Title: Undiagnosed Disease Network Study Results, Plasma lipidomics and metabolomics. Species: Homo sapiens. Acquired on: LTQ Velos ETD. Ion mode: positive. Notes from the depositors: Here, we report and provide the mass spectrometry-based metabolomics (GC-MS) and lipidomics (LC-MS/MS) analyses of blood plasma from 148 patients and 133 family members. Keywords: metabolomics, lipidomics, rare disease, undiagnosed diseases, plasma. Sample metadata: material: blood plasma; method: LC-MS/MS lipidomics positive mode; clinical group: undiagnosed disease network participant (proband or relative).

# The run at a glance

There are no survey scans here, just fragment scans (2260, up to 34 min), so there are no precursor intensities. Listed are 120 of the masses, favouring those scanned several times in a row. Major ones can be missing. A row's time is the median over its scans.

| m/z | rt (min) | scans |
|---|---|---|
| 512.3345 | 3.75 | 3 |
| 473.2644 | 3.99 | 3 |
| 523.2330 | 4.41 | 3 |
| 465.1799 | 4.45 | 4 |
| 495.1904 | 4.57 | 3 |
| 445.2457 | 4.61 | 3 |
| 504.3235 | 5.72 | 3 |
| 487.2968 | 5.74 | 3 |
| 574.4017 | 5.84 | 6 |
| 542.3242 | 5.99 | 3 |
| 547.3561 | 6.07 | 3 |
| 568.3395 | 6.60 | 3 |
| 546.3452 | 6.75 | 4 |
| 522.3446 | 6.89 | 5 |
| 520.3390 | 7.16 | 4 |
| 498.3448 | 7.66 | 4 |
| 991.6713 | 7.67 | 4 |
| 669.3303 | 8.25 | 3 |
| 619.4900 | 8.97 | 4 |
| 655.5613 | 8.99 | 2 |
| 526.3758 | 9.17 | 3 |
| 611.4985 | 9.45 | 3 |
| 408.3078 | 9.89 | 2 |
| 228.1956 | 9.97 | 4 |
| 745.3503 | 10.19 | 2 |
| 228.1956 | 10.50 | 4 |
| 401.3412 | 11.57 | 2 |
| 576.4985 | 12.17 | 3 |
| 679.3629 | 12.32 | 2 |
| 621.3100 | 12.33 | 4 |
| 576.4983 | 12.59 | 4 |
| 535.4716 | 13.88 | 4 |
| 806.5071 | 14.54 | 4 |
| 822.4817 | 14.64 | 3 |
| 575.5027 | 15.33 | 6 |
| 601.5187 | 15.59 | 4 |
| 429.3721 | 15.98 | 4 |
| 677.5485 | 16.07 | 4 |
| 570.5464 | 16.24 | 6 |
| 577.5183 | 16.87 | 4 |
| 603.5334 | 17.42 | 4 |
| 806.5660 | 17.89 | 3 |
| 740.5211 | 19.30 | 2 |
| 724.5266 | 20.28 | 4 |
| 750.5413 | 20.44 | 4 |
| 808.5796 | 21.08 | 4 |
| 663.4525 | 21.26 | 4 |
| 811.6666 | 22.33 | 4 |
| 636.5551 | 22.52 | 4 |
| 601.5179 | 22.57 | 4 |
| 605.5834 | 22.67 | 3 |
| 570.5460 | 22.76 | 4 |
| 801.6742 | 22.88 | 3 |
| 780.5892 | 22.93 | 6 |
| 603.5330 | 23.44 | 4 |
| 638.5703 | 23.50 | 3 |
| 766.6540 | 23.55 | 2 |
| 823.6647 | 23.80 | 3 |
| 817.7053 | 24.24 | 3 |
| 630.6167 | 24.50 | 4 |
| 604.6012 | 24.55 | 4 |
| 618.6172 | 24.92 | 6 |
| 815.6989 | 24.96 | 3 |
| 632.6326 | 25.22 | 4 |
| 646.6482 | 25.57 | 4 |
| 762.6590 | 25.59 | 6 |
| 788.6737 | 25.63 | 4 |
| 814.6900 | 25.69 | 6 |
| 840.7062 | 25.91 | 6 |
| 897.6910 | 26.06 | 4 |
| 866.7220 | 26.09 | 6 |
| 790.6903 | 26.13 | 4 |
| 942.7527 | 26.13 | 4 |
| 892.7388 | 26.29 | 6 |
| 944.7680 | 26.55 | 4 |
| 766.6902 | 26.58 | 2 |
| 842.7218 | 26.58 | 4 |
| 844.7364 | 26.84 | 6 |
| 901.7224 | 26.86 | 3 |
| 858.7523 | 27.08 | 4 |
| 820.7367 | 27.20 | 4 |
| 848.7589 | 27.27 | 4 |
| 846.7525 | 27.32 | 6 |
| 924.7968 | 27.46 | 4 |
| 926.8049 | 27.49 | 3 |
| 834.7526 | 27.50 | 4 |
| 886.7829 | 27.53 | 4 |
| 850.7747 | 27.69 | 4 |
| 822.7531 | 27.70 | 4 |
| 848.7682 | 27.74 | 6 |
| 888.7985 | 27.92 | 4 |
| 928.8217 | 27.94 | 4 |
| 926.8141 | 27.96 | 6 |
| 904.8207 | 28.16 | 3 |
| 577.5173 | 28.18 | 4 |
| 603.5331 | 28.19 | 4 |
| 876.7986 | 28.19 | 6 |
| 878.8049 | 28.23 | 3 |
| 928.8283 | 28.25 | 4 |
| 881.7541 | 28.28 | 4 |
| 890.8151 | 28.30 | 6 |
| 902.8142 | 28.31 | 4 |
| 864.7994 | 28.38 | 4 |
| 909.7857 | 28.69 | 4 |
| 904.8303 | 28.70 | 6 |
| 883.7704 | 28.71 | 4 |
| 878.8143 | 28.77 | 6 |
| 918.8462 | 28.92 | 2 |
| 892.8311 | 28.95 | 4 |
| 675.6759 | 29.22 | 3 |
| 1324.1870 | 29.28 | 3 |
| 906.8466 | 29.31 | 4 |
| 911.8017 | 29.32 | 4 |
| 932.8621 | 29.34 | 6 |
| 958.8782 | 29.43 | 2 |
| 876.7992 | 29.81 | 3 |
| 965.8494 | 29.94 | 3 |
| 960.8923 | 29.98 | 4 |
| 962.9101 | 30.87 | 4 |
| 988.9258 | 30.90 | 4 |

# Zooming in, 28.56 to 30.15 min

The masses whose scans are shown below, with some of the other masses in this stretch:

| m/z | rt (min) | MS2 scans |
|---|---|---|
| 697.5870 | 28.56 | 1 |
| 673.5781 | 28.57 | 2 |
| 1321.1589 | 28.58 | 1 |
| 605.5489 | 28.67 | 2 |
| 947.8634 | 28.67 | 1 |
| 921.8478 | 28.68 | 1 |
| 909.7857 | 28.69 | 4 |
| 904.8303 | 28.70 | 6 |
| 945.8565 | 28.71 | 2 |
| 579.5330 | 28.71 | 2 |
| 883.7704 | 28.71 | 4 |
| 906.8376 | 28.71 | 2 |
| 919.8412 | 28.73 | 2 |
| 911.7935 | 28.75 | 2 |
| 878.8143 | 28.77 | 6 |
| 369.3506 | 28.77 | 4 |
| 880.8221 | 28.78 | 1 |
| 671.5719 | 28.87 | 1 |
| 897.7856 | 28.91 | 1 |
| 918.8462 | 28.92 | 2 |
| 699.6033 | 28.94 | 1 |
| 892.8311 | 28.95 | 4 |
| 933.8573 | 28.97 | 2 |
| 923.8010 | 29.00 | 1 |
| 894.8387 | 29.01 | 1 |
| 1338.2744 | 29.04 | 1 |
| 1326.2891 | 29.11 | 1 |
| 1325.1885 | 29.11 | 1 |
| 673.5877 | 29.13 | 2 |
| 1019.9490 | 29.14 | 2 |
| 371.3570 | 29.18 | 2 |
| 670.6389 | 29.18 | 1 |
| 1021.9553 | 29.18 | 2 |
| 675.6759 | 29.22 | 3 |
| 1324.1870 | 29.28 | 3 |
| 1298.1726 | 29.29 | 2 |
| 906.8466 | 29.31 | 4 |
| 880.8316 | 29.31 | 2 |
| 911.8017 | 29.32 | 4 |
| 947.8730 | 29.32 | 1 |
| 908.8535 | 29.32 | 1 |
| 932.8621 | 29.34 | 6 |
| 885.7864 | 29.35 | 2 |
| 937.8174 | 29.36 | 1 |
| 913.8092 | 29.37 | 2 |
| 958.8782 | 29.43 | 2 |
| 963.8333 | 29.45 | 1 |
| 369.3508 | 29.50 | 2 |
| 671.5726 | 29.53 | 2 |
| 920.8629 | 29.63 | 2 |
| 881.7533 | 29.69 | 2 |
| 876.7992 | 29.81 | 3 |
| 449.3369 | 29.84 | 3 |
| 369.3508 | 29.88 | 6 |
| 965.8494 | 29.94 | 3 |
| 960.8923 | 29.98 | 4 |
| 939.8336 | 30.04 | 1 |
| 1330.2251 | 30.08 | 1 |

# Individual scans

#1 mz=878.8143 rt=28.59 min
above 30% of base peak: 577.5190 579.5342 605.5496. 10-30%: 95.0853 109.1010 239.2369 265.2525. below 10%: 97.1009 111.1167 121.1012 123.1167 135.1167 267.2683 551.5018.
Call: [M+NH4]+ of TG 52:1, C55H104O6 (rule-based lipid annotation).
Annotated peaks:
605.5496 C39H73O4+
579.5342 C37H71O4+
577.5190 C37H69O4+
551.5018 C35H67O4+
267.2683 C18H35O+
265.2525 C18H33O+
239.2369 C16H31O+
135.1167 C10H15+
123.1167 C9H15+
121.1012 C9H13+
111.1167 C8H15+
109.1010 C8H13+
97.1009 C7H13+
95.0853 C7H11+

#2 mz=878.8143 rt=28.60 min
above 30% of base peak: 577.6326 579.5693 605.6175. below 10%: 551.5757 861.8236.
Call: Best ion formula, uncertain: C55H108NO6+. A better scan would help confirm this.

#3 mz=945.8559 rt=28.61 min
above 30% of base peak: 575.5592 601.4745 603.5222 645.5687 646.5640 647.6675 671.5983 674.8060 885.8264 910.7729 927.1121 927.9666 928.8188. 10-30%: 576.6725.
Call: Best ion formula, uncertain: C59H113N2O6+. Another ion of the same compound would help confirm this.

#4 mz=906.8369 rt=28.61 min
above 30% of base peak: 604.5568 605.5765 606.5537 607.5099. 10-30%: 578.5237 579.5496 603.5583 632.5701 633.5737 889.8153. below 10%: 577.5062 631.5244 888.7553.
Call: Best ion formula, uncertain: C57H110NO6+. The selected precursor is its M+2 isotope peak.

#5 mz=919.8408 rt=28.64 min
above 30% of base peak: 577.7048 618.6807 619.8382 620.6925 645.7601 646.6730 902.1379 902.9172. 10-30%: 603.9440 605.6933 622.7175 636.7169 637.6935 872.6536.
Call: Best ion formula, uncertain: C57H111N2O6+. Another ion of the same compound would help confirm this.

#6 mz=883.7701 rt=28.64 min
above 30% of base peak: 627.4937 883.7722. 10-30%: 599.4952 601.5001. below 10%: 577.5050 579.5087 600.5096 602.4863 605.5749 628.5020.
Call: Appears at about the same time as scan 1, and together they fit one molecule, C55H104O6, as [M+NH4]+ there and [M+Na]+ here. That would make the ion C55H104NaO6+.

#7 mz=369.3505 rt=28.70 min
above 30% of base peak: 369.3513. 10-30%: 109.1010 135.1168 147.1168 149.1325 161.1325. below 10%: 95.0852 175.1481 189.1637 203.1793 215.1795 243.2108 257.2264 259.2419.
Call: Composition C27H45+; not identified further. (p = 1.00). Likely class: Steroids and steroid derivatives.
Annotated peaks:
369.3513 precursor
259.2419 C19H31+
257.2264 C19H29+
243.2108 C18H27+
215.1795 C16H23+
203.1793 C15H23+
189.1637 C14H21+
175.1481 C13H19+
161.1325 C12H17+
149.1325 C11H17+
147.1168 C11H15+
135.1168 C10H15+
109.1010 C8H13+
95.0852 C7H11+

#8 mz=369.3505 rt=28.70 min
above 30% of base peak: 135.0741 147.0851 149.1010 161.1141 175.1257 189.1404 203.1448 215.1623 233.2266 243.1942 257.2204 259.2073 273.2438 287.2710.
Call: Best ion formula, uncertain: C27H45+. A better scan would help confirm this. Much of the strong signal is not assigned to this ion.

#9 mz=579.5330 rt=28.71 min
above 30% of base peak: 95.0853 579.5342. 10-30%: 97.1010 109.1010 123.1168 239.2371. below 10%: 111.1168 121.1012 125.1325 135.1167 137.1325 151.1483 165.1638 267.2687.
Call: Best ion formula, uncertain: C37H71O4+.
Annotated peaks:
579.5342 precursor
267.2687 C18H35O+
239.2371 C16H31O+
165.1638 C12H21+
151.1483 C11H19+
137.1325 C10H17+
135.1167 C10H15+
125.1325 C9H17+
123.1168 C9H15+
121.1012 C9H13+
111.1168 C8H15+
109.1010 C8H13+
97.1010 C7H13+
95.0853 C7H11+

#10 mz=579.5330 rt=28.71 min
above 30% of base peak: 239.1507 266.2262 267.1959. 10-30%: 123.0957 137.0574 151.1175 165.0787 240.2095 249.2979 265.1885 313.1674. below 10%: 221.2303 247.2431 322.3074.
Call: Composition C37H71O4+; not identified further. A better scan would help confirm this.

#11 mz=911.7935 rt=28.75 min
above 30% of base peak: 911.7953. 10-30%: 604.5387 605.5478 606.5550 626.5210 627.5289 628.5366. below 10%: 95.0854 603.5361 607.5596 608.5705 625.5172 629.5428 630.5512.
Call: Composition C57H106NaO6+; not identified further. (p = 0.93) Likely class: Glycerolipids. The selected precursor is its M+2 isotope peak.

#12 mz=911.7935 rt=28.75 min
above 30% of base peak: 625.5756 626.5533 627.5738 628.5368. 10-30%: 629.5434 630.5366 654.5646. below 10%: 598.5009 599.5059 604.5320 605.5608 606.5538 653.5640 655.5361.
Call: Composition C57H106NaO6+; not identified further. The selected precursor is its M+2 isotope peak.

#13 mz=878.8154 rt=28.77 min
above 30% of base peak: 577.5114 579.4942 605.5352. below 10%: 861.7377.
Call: Composition C55H108NO6+; not identified further.

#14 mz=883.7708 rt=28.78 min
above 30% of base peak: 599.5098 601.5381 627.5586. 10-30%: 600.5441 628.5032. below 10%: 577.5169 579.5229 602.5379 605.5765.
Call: Appears at about the same time as scan 1, and the two masses fit one molecule, C55H104O6, as [M+NH4]+ there and [M+Na]+ here. So this ion is probably C55H104NaO6+.

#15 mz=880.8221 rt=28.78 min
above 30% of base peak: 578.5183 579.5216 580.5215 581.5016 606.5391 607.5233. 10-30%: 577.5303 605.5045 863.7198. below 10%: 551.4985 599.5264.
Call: Composition C55H108NO6+; not identified further. The selected precursor is its M+2 isotope peak.

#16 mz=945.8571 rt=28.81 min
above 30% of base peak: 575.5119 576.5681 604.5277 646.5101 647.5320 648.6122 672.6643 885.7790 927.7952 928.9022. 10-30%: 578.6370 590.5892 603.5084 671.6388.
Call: Composition C59H113N2O6+; not identified further. Another ion of the same compound would help confirm this.

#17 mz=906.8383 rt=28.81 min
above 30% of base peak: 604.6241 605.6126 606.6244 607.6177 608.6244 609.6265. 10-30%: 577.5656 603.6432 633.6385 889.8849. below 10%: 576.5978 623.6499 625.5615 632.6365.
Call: Best ion formula, uncertain: C57H110NO6+. The selected precursor is its M+2 isotope peak.

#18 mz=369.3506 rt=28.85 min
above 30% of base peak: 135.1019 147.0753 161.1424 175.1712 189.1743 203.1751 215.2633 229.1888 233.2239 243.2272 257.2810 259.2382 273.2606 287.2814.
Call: Best ion formula, uncertain: C27H45+. A better scan would help confirm this. Much of the strong signal is not assigned to this ion.

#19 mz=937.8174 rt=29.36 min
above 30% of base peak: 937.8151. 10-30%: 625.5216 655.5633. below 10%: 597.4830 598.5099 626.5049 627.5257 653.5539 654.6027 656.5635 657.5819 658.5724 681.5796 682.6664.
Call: Best ion formula, uncertain: C59H110NaO6+.
Annotated peaks:
937.8151 precursor
681.5796 C43H78NaO4+
597.4830 C37H66NaO4+

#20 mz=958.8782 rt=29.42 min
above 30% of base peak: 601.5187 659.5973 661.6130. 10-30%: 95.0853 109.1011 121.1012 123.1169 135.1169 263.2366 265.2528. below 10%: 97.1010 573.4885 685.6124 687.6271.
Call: triacylglycerol; TG 58:3; C61H112O6; [M+NH4]+.
Annotated peaks:
687.6271 C45H83O4+
685.6124 C45H81O4+
661.6130 C43H81O4+
659.5973 C43H79O4+
601.5187 C39H69O4+
573.4885 C37H65O4+
265.2528 C18H33O+
263.2366 C18H31O+
135.1169 C10H15+
123.1169 C9H15+
121.1012 C9H13+
109.1011 C8H13+
97.1010 C7H13+
95.0853 C7H11+

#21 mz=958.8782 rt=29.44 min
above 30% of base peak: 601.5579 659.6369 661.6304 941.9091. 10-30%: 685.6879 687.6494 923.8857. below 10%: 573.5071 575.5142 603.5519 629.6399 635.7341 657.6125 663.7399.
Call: Composition C61H116NO6+; not identified further.

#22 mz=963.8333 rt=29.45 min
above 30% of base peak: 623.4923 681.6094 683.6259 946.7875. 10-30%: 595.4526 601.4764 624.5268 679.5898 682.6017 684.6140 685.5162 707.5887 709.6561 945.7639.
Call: Comes out with scan 20, and together they fit one molecule, C61H112O6, as [M+NH4]+ there and [M+Na]+ here. The ion is then C61H112NaO6+.

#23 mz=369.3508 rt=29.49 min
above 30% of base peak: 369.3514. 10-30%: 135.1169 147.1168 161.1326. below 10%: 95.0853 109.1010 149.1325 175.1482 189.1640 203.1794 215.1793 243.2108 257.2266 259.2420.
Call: Composition C27H45+; not identified further. (p = 1.00). Likely class: Steroids and steroid derivatives.
Annotated peaks:
369.3514 precursor
259.2420 C19H31+
257.2266 C19H29+
243.2108 C18H27+
215.1793 C16H23+
203.1794 C15H23+
189.1640 C14H21+
175.1482 C13H19+
161.1326 C12H17+
149.1325 C11H17+
147.1168 C11H15+
135.1169 C10H15+
109.1010 C8H13+
95.0853 C7H11+

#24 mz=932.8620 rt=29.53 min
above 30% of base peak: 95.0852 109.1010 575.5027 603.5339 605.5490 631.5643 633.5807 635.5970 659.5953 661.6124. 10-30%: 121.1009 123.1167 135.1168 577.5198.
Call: triacylglycerol; TG 56:2; C59H110O6; [M+NH4]+.
Annotated peaks:
661.6124 C43H81O4+
659.5953 C43H79O4+
635.5970 C41H79O4+
633.5807 C41H77O4+
631.5643 C41H75O4+
605.5490 C39H73O4+
603.5339 C39H71O4+
577.5198 C37H69O4+
575.5027 C37H67O4+
135.1168 C10H15+
123.1167 C9H15+
121.1009 C9H13+
109.1010 C8H13+
95.0852 C7H11+

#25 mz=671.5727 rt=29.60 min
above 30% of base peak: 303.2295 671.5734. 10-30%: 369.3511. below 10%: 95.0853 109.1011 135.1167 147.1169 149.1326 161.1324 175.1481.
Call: C45H76O2, [M+Na]+: CE 18:2 or an isomer (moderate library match). Belongs to cholesteryl ester.
Annotated peaks:
671.5734 precursor
369.3511 C27H45+
303.2295 C18H32NaO2+
161.1324 C12H17+

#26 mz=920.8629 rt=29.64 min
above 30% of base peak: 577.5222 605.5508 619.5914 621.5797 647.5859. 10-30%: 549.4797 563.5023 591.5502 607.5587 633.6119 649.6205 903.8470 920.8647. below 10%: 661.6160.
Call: Composition C58H114NO6+; not identified further. (p = 1.00). Likely class: Glycerolipids.
Annotated peaks:
920.8647 precursor
647.5859 C41H77NO4+•
621.5797 C40H77O4+
605.5508 C39H73O4+
563.5023 C36H67O4+

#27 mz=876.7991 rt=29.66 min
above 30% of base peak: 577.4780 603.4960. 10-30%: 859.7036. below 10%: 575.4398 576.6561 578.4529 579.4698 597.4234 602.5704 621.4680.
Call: Composition C55H106NO6+; not identified further. A better scan would help confirm this.

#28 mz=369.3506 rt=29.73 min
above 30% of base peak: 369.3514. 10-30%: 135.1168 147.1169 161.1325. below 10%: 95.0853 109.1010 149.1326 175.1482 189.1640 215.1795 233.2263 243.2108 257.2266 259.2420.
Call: Composition C27H45+; not identified further. (p = 1.00). Likely class: Steroids and steroid derivatives.
Annotated peaks:
369.3514 precursor
259.2420 C19H31+
257.2266 C19H29+
243.2108 C18H27+
233.2263 C17H29+
215.1795 C16H23+
189.1640 C14H21+
175.1482 C13H19+
161.1325 C12H17+
149.1326 C11H17+
147.1169 C11H15+
135.1168 C10H15+
109.1010 C8H13+
95.0853 C7H11+

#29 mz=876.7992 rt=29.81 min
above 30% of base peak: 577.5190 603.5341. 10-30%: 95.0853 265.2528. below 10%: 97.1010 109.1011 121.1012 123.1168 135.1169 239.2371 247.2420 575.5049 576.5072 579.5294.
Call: [M+NH4]+ of TG 52:2, C55H102O6 (rule-based lipid annotation).
Annotated peaks:
603.5341 C39H71O4+
577.5190 C37H69O4+
575.5049 C37H67O4+
265.2528 C18H33O+
247.2420 C18H31+
239.2371 C16H31O+
135.1169 C10H15+
123.1168 C9H15+
121.1012 C9H13+
109.1011 C8H13+
97.1010 C7H13+
95.0853 C7H11+

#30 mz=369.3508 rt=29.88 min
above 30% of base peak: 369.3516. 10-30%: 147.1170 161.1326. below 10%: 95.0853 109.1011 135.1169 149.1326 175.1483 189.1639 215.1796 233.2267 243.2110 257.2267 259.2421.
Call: Composition C27H45+; not identified further. (p = 1.00). Likely class: Steroids and steroid derivatives.
Annotated peaks:
369.3516 precursor
259.2421 C19H31+
257.2267 C19H29+
243.2110 C18H27+
233.2267 C17H29+
215.1796 C16H23+
189.1639 C14H21+
175.1483 C13H19+
161.1326 C12H17+
149.1326 C11H17+
147.1170 C11H15+
135.1169 C10H15+
109.1011 C8H13+
95.0853 C7H11+

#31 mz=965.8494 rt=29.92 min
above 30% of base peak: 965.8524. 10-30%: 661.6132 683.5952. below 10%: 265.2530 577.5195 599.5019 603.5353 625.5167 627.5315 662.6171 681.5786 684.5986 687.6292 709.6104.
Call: Best ion formula, uncertain: C61H114NaO6+.
Annotated peaks:
965.8524 precursor
709.6104 C45H82NaO4+
687.6292 C45H83O4+
681.5786 C43H78NaO4+
625.5167 C39H70NaO4+
603.5353 C39H71O4+
577.5195 C37H69O4+
265.2530 C18H33O+

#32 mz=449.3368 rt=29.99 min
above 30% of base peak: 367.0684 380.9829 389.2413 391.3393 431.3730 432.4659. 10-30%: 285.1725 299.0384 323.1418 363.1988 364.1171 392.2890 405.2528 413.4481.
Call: Best ion formula, uncertain: C26H45N2O4+. A better scan would help confirm this. Much of the strong signal is not assigned to this ion.

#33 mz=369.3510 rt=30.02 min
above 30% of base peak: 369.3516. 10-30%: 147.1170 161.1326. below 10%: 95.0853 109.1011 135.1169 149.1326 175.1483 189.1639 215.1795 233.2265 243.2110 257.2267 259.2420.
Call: Composition C27H45+; not identified further. (p = 1.00). Likely class: Steroids and steroid derivatives.
Annotated peaks:
369.3516 precursor
259.2420 C19H31+
257.2267 C19H29+
243.2110 C18H27+
233.2265 C17H29+
215.1795 C16H23+
189.1639 C14H21+
175.1483 C13H19+
161.1326 C12H17+
149.1326 C11H17+
147.1170 C11H15+
135.1169 C10H15+
109.1011 C8H13+
95.0853 C7H11+

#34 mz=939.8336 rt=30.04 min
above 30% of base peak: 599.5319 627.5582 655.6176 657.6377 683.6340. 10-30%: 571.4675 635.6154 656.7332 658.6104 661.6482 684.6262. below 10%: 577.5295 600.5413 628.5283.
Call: Best ion formula, uncertain: C61H111O6+.
Annotated peaks:
683.6340 C46H83O3+
661.6482 C44H85O3+
657.6377 C41H85O5+
627.5582 C38H75O6+

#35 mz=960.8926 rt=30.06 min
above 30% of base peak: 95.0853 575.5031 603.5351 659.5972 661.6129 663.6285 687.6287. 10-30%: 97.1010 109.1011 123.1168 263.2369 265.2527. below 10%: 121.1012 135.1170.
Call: [M+NH4]+ of TG 58:2, C61H114O6 (rule-based lipid annotation). Only the total of carbons and double bonds is known.
Annotated peaks:
687.6287 C45H83O4+
663.6285 C43H83O4+
661.6129 C43H81O4+
659.5972 C43H79O4+
603.5351 C39H71O4+
575.5031 C37H67O4+
265.2527 C18H33O+
263.2369 C18H31O+
135.1170 C10H15+
123.1168 C9H15+
121.1012 C9H13+
109.1011 C8H13+
97.1010 C7H13+
95.0853 C7H11+

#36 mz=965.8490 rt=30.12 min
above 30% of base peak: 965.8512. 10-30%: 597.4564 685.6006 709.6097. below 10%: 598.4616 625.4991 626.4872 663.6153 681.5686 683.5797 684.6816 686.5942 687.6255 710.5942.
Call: Appears at about the same time as scan 35, and the two masses fit one molecule, C61H114O6, as [M+NH4]+ there and [M+Na]+ here. Without that clue: Best ion formula, uncertain: C63H113O6+. A better scan would help confirm this.

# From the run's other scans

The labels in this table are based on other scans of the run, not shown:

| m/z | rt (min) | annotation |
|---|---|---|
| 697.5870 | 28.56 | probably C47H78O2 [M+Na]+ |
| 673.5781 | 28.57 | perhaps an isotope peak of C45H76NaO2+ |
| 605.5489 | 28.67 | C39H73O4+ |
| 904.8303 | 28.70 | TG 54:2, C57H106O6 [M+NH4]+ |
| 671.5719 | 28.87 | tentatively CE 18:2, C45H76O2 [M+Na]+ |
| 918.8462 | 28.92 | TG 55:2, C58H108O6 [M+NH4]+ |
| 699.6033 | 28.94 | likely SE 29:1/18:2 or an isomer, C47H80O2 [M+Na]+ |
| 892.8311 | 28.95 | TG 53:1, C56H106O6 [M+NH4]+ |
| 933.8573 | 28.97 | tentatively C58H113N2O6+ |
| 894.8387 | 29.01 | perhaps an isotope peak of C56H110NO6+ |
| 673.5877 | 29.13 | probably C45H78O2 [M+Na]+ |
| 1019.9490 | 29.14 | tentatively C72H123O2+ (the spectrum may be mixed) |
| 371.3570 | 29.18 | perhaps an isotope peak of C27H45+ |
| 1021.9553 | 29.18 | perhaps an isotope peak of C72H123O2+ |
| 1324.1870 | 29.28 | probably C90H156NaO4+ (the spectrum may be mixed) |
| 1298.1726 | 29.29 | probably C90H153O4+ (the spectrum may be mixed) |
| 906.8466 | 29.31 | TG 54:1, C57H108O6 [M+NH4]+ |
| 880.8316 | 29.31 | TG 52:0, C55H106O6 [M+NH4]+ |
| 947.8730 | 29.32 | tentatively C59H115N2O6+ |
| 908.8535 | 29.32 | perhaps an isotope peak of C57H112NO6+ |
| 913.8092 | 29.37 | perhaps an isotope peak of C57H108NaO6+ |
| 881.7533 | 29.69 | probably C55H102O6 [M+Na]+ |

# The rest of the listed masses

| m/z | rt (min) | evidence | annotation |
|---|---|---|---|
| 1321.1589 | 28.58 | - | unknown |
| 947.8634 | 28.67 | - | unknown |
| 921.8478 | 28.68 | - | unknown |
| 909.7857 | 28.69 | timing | probably [M+Na]+ of the molecule that gives 904.8303 (TG 54:2) |
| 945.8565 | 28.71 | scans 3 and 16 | tentatively C59H113N2O6+ |
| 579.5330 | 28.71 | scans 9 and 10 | tentatively C37H71O4+ |
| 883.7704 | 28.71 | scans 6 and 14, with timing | probably [M+Na]+ of the molecule that gives 878.8143 (TG 52:1) |
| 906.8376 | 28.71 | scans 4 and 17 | perhaps an isotope peak of C57H110NO6+ |
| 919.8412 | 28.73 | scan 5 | tentatively C57H111N2O6+ |
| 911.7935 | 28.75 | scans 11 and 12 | perhaps an isotope peak of C57H106NaO6+ |
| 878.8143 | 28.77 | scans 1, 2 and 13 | TG 52:1, C55H104O6 [M+NH4]+ |
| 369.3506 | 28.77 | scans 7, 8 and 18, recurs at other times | C27H45+ (perhaps background, or a peak's tail) |
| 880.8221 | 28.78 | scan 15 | perhaps an isotope peak of C55H108NO6+ |
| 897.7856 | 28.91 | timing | probably [M+Na]+ of the molecule that gives 892.8311 (TG 53:1) |
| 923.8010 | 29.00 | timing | probably [M+Na]+ of the molecule that gives 918.8462 (TG 55:2) |
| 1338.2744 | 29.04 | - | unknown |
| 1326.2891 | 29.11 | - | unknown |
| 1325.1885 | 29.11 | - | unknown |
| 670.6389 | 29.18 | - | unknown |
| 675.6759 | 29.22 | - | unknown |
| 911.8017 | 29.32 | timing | probably [M+Na]+ of the molecule that gives 906.8466 (TG 54:1) |
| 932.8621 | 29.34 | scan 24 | TG 56:2, C59H110O6 [M+NH4]+ |
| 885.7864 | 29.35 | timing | probably [M+Na]+ of the molecule that gives 880.8316 (TG 52:0) |
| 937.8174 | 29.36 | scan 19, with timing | probably [M+Na]+ of the molecule that gives 932.8621 (TG 56:2) |
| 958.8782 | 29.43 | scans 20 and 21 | TG 58:3, C61H112O6 [M+NH4]+ |
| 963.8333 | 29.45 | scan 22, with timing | probably [M+Na]+ of the molecule that gives 958.8782 (TG 58:3) |
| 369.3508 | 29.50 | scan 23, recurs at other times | C27H45+ (perhaps background, or a peak's tail) |
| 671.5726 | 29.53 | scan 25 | tentatively CE 18:2 or an isomer, C45H76O2 [M+Na]+ |
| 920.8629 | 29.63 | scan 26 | C58H114NO6+ |
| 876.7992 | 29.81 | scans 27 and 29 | TG 52:2, C55H102O6 [M+NH4]+ |
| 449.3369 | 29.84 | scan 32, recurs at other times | tentatively C26H45N2O4+ (the spectrum may be mixed) (perhaps background, or a peak's tail) |
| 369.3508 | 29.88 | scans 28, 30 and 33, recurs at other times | C27H45+ (perhaps background, or a peak's tail) |
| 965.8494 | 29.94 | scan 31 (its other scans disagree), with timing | probably [M+Na]+ of the molecule that gives 960.8923 (TG 58:2) |
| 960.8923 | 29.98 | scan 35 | TG 58:2, C61H114O6 [M+NH4]+ |
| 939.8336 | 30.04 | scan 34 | tentatively C61H111O6+ |
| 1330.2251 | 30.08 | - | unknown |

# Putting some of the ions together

- At 28.70 min, 2 masses probably come from one molecule, TG 54:2 (C57H106O6): 904.8303 [M+NH4]+ and 909.7857 [M+Na]+.
- At 28.77 min, 2 masses probably come from one molecule, TG 52:1 (C55H104O6): 878.8143 [M+NH4]+ and 883.7704 [M+Na]+.
- At 28.92 min, 2 masses probably come from one molecule, TG 55:2 (C58H108O6): 918.8462 [M+NH4]+ and 923.8010 [M+Na]+.
- At 28.95 min, 2 masses probably come from one molecule, TG 53:1 (C56H106O6): 892.8311 [M+NH4]+ and 897.7856 [M+Na]+.
- At 29.31 min, 2 masses probably come from one molecule, TG 54:1 (C57H108O6): 906.8466 [M+NH4]+ and 911.8017 [M+Na]+.
- At 29.31 min, 2 masses probably come from one molecule, TG 52:0 (C55H106O6): 880.8316 [M+NH4]+ and 885.7864 [M+Na]+.
- At 29.34 min, 2 masses probably come from one molecule, TG 56:2 (C59H110O6): 932.8621 [M+NH4]+ and 937.8174 [M+Na]+.
- At 29.43 min, 2 masses probably come from one molecule, TG 58:3 (C61H112O6): 958.8782 [M+NH4]+ and 963.8333 [M+Na]+.
- At 29.98 min, 2 masses probably come from one molecule, TG 58:2 (C61H114O6): 960.8923 [M+NH4]+ and 965.8494 [M+Na]+.